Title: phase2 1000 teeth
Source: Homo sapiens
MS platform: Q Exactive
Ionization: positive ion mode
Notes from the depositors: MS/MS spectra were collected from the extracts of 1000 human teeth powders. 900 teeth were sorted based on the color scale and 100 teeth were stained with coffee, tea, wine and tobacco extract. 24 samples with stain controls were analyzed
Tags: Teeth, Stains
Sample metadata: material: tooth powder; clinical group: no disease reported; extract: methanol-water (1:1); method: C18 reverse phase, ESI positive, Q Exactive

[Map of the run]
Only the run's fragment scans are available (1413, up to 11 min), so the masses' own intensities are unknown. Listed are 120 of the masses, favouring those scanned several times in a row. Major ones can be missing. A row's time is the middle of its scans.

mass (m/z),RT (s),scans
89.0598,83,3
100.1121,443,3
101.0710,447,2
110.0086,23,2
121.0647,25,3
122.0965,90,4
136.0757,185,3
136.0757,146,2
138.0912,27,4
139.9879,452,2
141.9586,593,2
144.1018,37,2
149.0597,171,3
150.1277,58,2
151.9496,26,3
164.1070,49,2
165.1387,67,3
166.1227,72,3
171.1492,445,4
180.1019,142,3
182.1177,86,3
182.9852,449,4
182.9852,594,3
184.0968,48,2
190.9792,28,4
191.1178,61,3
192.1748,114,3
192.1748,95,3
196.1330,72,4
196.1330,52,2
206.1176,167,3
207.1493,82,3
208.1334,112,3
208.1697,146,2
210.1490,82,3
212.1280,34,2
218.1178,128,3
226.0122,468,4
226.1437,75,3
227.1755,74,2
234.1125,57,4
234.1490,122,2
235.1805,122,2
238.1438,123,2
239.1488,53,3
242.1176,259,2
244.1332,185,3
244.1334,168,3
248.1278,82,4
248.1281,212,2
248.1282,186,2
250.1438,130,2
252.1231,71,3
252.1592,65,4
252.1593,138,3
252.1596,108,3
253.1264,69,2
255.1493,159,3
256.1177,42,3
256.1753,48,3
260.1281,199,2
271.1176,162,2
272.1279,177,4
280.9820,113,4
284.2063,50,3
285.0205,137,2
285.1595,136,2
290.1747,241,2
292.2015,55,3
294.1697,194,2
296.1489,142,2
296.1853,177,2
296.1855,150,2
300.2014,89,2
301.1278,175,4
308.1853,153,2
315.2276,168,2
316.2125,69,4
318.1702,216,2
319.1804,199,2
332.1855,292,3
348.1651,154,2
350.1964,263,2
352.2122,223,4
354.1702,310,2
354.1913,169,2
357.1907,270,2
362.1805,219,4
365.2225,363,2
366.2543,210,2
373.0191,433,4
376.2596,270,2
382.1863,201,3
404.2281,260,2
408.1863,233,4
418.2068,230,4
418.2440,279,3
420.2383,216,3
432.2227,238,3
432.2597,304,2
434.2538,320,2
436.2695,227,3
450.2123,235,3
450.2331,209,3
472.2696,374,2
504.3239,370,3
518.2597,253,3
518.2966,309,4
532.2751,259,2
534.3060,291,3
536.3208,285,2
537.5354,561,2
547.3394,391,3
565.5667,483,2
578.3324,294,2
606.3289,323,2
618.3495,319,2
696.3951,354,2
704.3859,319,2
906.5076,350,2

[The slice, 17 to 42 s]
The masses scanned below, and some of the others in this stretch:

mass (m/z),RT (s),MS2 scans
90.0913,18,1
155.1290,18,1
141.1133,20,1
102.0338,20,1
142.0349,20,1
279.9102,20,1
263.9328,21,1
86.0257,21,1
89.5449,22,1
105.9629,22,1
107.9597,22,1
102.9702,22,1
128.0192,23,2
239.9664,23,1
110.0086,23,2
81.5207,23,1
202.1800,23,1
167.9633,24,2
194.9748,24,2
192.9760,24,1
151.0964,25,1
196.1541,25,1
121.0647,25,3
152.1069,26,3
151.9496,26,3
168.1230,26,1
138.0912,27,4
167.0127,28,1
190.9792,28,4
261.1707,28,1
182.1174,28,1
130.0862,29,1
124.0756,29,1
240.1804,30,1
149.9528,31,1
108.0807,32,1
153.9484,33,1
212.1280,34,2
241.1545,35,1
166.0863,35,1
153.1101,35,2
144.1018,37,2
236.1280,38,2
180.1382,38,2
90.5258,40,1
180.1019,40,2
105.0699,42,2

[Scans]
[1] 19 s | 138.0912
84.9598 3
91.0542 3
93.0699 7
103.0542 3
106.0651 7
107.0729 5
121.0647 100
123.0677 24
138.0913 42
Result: Composition C8H12NO+; not identified further.
Peaks: 138.0913 precursor; 121.0647 C8H9O+ (loss of NH3); 106.0651 C7H8N+ (loss of CH4O); 93.0699 C7H9+ (loss of CH3NO)

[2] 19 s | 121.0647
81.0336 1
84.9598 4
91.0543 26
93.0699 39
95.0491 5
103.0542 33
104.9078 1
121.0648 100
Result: Composition C8H9O+; not identified further.
Peaks: 121.0648 precursor; 103.0542 C8H7+ (loss of H2O); 95.0491 C6H7O+ (loss of C2H2); 93.0699 C7H9+ (loss of CO); 91.0543 C7H7+ (loss of CH2O)

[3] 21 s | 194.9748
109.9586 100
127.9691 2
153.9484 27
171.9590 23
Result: Likely inorganic or metal-containing ion.

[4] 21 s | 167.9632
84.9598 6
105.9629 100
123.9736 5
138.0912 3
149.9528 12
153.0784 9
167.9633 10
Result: Likely inorganic or metal-containing ion.

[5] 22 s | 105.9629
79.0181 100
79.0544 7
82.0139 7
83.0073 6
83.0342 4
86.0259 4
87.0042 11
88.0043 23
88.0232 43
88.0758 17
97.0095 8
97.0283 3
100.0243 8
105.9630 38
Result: No confident formula. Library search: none.

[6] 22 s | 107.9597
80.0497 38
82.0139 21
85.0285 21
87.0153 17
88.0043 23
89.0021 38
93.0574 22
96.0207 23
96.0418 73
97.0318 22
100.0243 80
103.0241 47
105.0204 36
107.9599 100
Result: No confident formula. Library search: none.

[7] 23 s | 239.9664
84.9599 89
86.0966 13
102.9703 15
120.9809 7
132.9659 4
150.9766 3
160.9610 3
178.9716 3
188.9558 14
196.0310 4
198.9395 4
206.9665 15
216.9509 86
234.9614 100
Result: Likely inorganic or metal-containing ion.

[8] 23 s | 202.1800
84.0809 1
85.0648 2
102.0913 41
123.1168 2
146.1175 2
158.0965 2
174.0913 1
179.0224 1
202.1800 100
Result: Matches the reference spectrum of 4-Hydroxy-1-(2-hydroxyethyl)-2,2,6,6-tetramethylpiperidine. Formula C11H23NO2, ion [M+H]+, structure CC1(C)CC(O)CC(C)(C)N1CCO. No standard was run, so an isomer is possible.
Peaks: 202.1800 precursor; 146.1175 C7H16NO2+ (loss of C4H8); 123.1168 C9H15+; 102.0913 C5H12NO+; 85.0648 C5H9O+; 84.0809 C5H10N+ tetrahydropyridinium (piperidine type)

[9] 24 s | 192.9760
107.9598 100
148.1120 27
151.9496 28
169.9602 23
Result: Probably not a sample metabolite as such: calcium adduct ion, CaC3H4N3O3Na+.

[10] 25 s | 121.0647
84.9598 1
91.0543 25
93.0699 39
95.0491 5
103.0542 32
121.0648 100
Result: Composition C8H9O+; not identified further.
Peaks: 121.0648 precursor; 103.0542 C8H7+ (loss of H2O); 95.0491 C6H7O+ (loss of C2H2); 93.0699 C7H9+ (loss of CO); 91.0543 C7H7+ (loss of CH2O)

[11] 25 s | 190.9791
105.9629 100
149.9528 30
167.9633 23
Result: Likely inorganic or metal-containing ion.

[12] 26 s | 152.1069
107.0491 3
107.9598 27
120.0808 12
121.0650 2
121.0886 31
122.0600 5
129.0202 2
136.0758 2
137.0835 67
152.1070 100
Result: Likely formula C9H13NO ([M+H]+, ion C9H14NO+).
Peaks: 152.1070 precursor; 137.0835 C8H11NO+•; 122.0600 C7H8NO+ (loss of C2H6); 121.0886 C8H11N+•; 120.0808 C8H10N+ (loss of CH4O); 107.0491 C7H7O+ (loss of C2H7N)

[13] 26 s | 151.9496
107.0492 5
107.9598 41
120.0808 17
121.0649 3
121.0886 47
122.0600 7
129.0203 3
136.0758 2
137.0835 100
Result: Precursor loses CO2 to 107.9598. No confident formula. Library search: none.

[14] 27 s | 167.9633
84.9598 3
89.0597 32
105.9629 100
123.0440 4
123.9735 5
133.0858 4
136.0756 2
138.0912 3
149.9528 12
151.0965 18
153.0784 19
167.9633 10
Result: Likely inorganic or metal-containing ion.

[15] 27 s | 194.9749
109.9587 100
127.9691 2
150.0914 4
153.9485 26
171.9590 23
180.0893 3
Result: Likely inorganic or metal-containing ion.

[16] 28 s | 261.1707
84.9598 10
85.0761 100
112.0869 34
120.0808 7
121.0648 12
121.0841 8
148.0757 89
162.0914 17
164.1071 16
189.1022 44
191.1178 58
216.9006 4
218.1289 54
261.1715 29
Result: Tentative composition C14H21N4O+.
Peaks: 261.1715 precursor; 218.1289 C12H16N3O+ (loss of C2H5N); 191.1178 C11H15N2O+ (loss of C3H6N2); 189.1022 C11H13N2O+ (loss of C3H8N2); 164.1071 C10H14NO+ (loss of C4H7N3); 162.0914 C10H12NO+ (loss of C4H9N3); 148.0757 C9H10NO+; 121.0648 C8H9O+; 120.0808 C8H10N+; 112.0869 C5H10N3+; 85.0761 C4H9N2+

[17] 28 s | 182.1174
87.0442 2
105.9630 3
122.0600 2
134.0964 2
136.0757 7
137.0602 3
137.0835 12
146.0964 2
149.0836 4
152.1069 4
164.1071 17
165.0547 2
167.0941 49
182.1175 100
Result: Likely formula C10H15NO2 ([M+H]+, ion C10H16NO2+).
Peaks: 182.1175 precursor; 167.0941 C9H13NO2+•; 164.1071 C10H14NO+ (loss of H2O); 152.1069 C9H14NO+ (loss of CH2O); 137.0835 C8H11NO+•; 137.0602 C8H9O2+ (loss of C2H7N); 136.0757 C8H10NO+ (loss of C2H6O); 87.0442 C4H7O2+ (loss of C6H9N)

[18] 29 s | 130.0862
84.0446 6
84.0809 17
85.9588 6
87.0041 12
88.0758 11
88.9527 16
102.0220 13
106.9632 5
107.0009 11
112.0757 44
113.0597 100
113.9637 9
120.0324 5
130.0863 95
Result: Composition C6H12NO2+; not identified further.
Peaks: 130.0863 precursor; 113.0597 C6H9O2+ (loss of NH3); 112.0757 C6H10NO+ (loss of H2O); 88.0758 C4H10NO+ (loss of C2H2O); 84.0809 C5H10N+ (loss of CH2O2); 84.0446 C4H6NO+ (loss of C2H6O)

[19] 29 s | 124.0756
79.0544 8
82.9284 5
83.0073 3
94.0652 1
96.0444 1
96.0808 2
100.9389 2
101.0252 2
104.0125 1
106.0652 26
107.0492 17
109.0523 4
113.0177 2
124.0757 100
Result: Likely formula C7H9NO ([M+H]+, ion C7H10NO+).
Peaks: 124.0757 precursor; 107.0492 C7H7O+ (loss of NH3); 106.0652 C7H8N+ (loss of H2O); 96.0808 C6H10N+ (loss of CO); 94.0652 C6H8N+ (loss of CH2O); 79.0544 C6H7+ (loss of CH3NO)
Candidates for C7H9NO [M+H]+, with the chance of each: 2-Amino-4-methylphenol, Cc1ccc(O)c(N)c1 39%; 4-amino-2-methylphenol, Cc1cc(N)ccc1O 4%; not listed 57%

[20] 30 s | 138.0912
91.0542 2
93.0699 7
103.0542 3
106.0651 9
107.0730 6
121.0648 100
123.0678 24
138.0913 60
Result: Composition C8H12NO+; not identified further.
Peaks: 138.0913 precursor; 121.0648 C8H9O+ (loss of NH3); 106.0651 C7H8N+ (loss of CH4O); 93.0699 C7H9+ (loss of CH3NO)

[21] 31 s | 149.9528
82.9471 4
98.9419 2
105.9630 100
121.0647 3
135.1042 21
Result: Likely inorganic or metal-containing ion.

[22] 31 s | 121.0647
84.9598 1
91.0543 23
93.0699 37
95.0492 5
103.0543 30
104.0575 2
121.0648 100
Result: Composition C8H9O+; not identified further.
Peaks: 121.0648 precursor; 103.0543 C8H7+ (loss of H2O); 95.0492 C6H7O+ (loss of C2H2); 93.0699 C7H9+ (loss of CO); 91.0543 C7H7+ (loss of CH2O)

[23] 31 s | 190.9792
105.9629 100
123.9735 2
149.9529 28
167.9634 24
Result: Likely inorganic or metal-containing ion.

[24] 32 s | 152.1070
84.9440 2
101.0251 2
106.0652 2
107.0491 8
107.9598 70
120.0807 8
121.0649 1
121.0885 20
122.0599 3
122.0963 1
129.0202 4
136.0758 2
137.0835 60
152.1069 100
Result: Likely formula C9H13NO ([M+H]+, ion C9H14NO+).
Peaks: 152.1069 precursor; 137.0835 C8H11NO+•; 122.0599 C7H8NO+ (loss of C2H6); 121.0885 C8H11N+•; 120.0807 C8H10N+ (loss of CH4O); 107.0491 C7H7O+ (loss of C2H7N)

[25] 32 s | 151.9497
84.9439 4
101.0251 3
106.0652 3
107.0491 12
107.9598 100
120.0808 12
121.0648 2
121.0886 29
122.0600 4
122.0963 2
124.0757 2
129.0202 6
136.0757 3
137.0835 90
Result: Precursor loses CO2 to 107.9598. No confident formula. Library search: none.

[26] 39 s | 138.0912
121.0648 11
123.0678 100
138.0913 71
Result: [M+H]+ of C8H11NO; best candidate, uncertain: 2-Methoxy-5-methylaniline, COc1ccc(C)cc1N.
Peaks: 138.0913 precursor; 123.0678 C7H9NO+•; 121.0648 C8H9O+ (loss of NH3)
Candidates for C8H11NO [M+H]+, with the chance of each: 2-Methoxy-5-methylaniline, COc1ccc(C)cc1N 56%; 4-Dimethylaminophenol, CN(C)c1ccc(O)cc1 4%; 2-Ethyl-3-hydroxy-6-methylpyridine, CCc1nc(C)ccc1O 3%; not listed 37%

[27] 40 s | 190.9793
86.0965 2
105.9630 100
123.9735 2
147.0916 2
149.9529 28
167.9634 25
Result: Likely inorganic or metal-containing ion.

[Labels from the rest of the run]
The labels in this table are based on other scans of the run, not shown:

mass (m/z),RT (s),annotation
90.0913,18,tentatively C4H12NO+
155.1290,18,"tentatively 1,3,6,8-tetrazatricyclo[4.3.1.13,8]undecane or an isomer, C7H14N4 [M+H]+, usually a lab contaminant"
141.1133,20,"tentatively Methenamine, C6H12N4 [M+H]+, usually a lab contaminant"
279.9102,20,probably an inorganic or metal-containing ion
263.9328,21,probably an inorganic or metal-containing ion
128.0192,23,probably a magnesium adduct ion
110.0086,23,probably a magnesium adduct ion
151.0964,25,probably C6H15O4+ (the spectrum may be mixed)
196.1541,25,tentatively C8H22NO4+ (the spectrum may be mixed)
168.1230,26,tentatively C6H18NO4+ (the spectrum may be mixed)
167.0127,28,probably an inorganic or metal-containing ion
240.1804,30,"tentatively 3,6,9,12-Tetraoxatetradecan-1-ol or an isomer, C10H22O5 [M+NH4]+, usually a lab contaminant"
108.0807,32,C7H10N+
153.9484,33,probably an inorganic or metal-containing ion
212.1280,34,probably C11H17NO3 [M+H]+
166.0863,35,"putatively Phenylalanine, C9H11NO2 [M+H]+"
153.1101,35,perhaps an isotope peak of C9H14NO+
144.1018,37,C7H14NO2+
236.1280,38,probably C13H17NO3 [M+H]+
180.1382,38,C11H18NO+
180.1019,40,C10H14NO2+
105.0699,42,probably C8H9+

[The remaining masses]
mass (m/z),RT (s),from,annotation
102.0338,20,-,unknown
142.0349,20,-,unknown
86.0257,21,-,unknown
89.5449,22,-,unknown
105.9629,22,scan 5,unknown
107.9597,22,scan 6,unknown
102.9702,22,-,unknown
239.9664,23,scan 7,probably an inorganic or metal-containing ion
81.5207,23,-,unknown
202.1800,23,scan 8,"putatively 4-Hydroxy-1-(2-hydroxyethyl)-2,2,6,6-tetramethylpiperidine, C11H23NO2 [M+H]+, usually a lab contaminant"
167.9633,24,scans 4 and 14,probably an inorganic or metal-containing ion
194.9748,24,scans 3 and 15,probably an inorganic or metal-containing ion
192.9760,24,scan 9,probably a calcium adduct ion
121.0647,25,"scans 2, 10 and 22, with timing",probably [M+H-NH3]+ of the molecule that gives 138.0912 (tentatively 2-Methoxy-5-methylaniline)
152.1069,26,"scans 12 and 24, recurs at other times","probably C9H13NO [M+H]+ (perhaps background, or a peak's tail)"
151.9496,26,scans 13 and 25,unknown
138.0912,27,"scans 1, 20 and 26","tentatively 2-Methoxy-5-methylaniline, C8H11NO [M+H]+"
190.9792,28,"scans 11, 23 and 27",probably an inorganic or metal-containing ion
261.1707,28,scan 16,tentatively C14H21N4O+
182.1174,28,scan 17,probably C10H15NO2 [M+H]+
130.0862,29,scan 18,C6H12NO2+
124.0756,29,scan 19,probably C7H9NO [M+H]+
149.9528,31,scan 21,probably an inorganic or metal-containing ion
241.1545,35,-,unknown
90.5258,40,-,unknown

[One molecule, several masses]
- At 27 s, 2 masses probably come from one molecule, tentatively 2-Methoxy-5-methylaniline (C8H11NO): 138.0912 [M+H]+ and 121.0647 [M+H-NH3]+.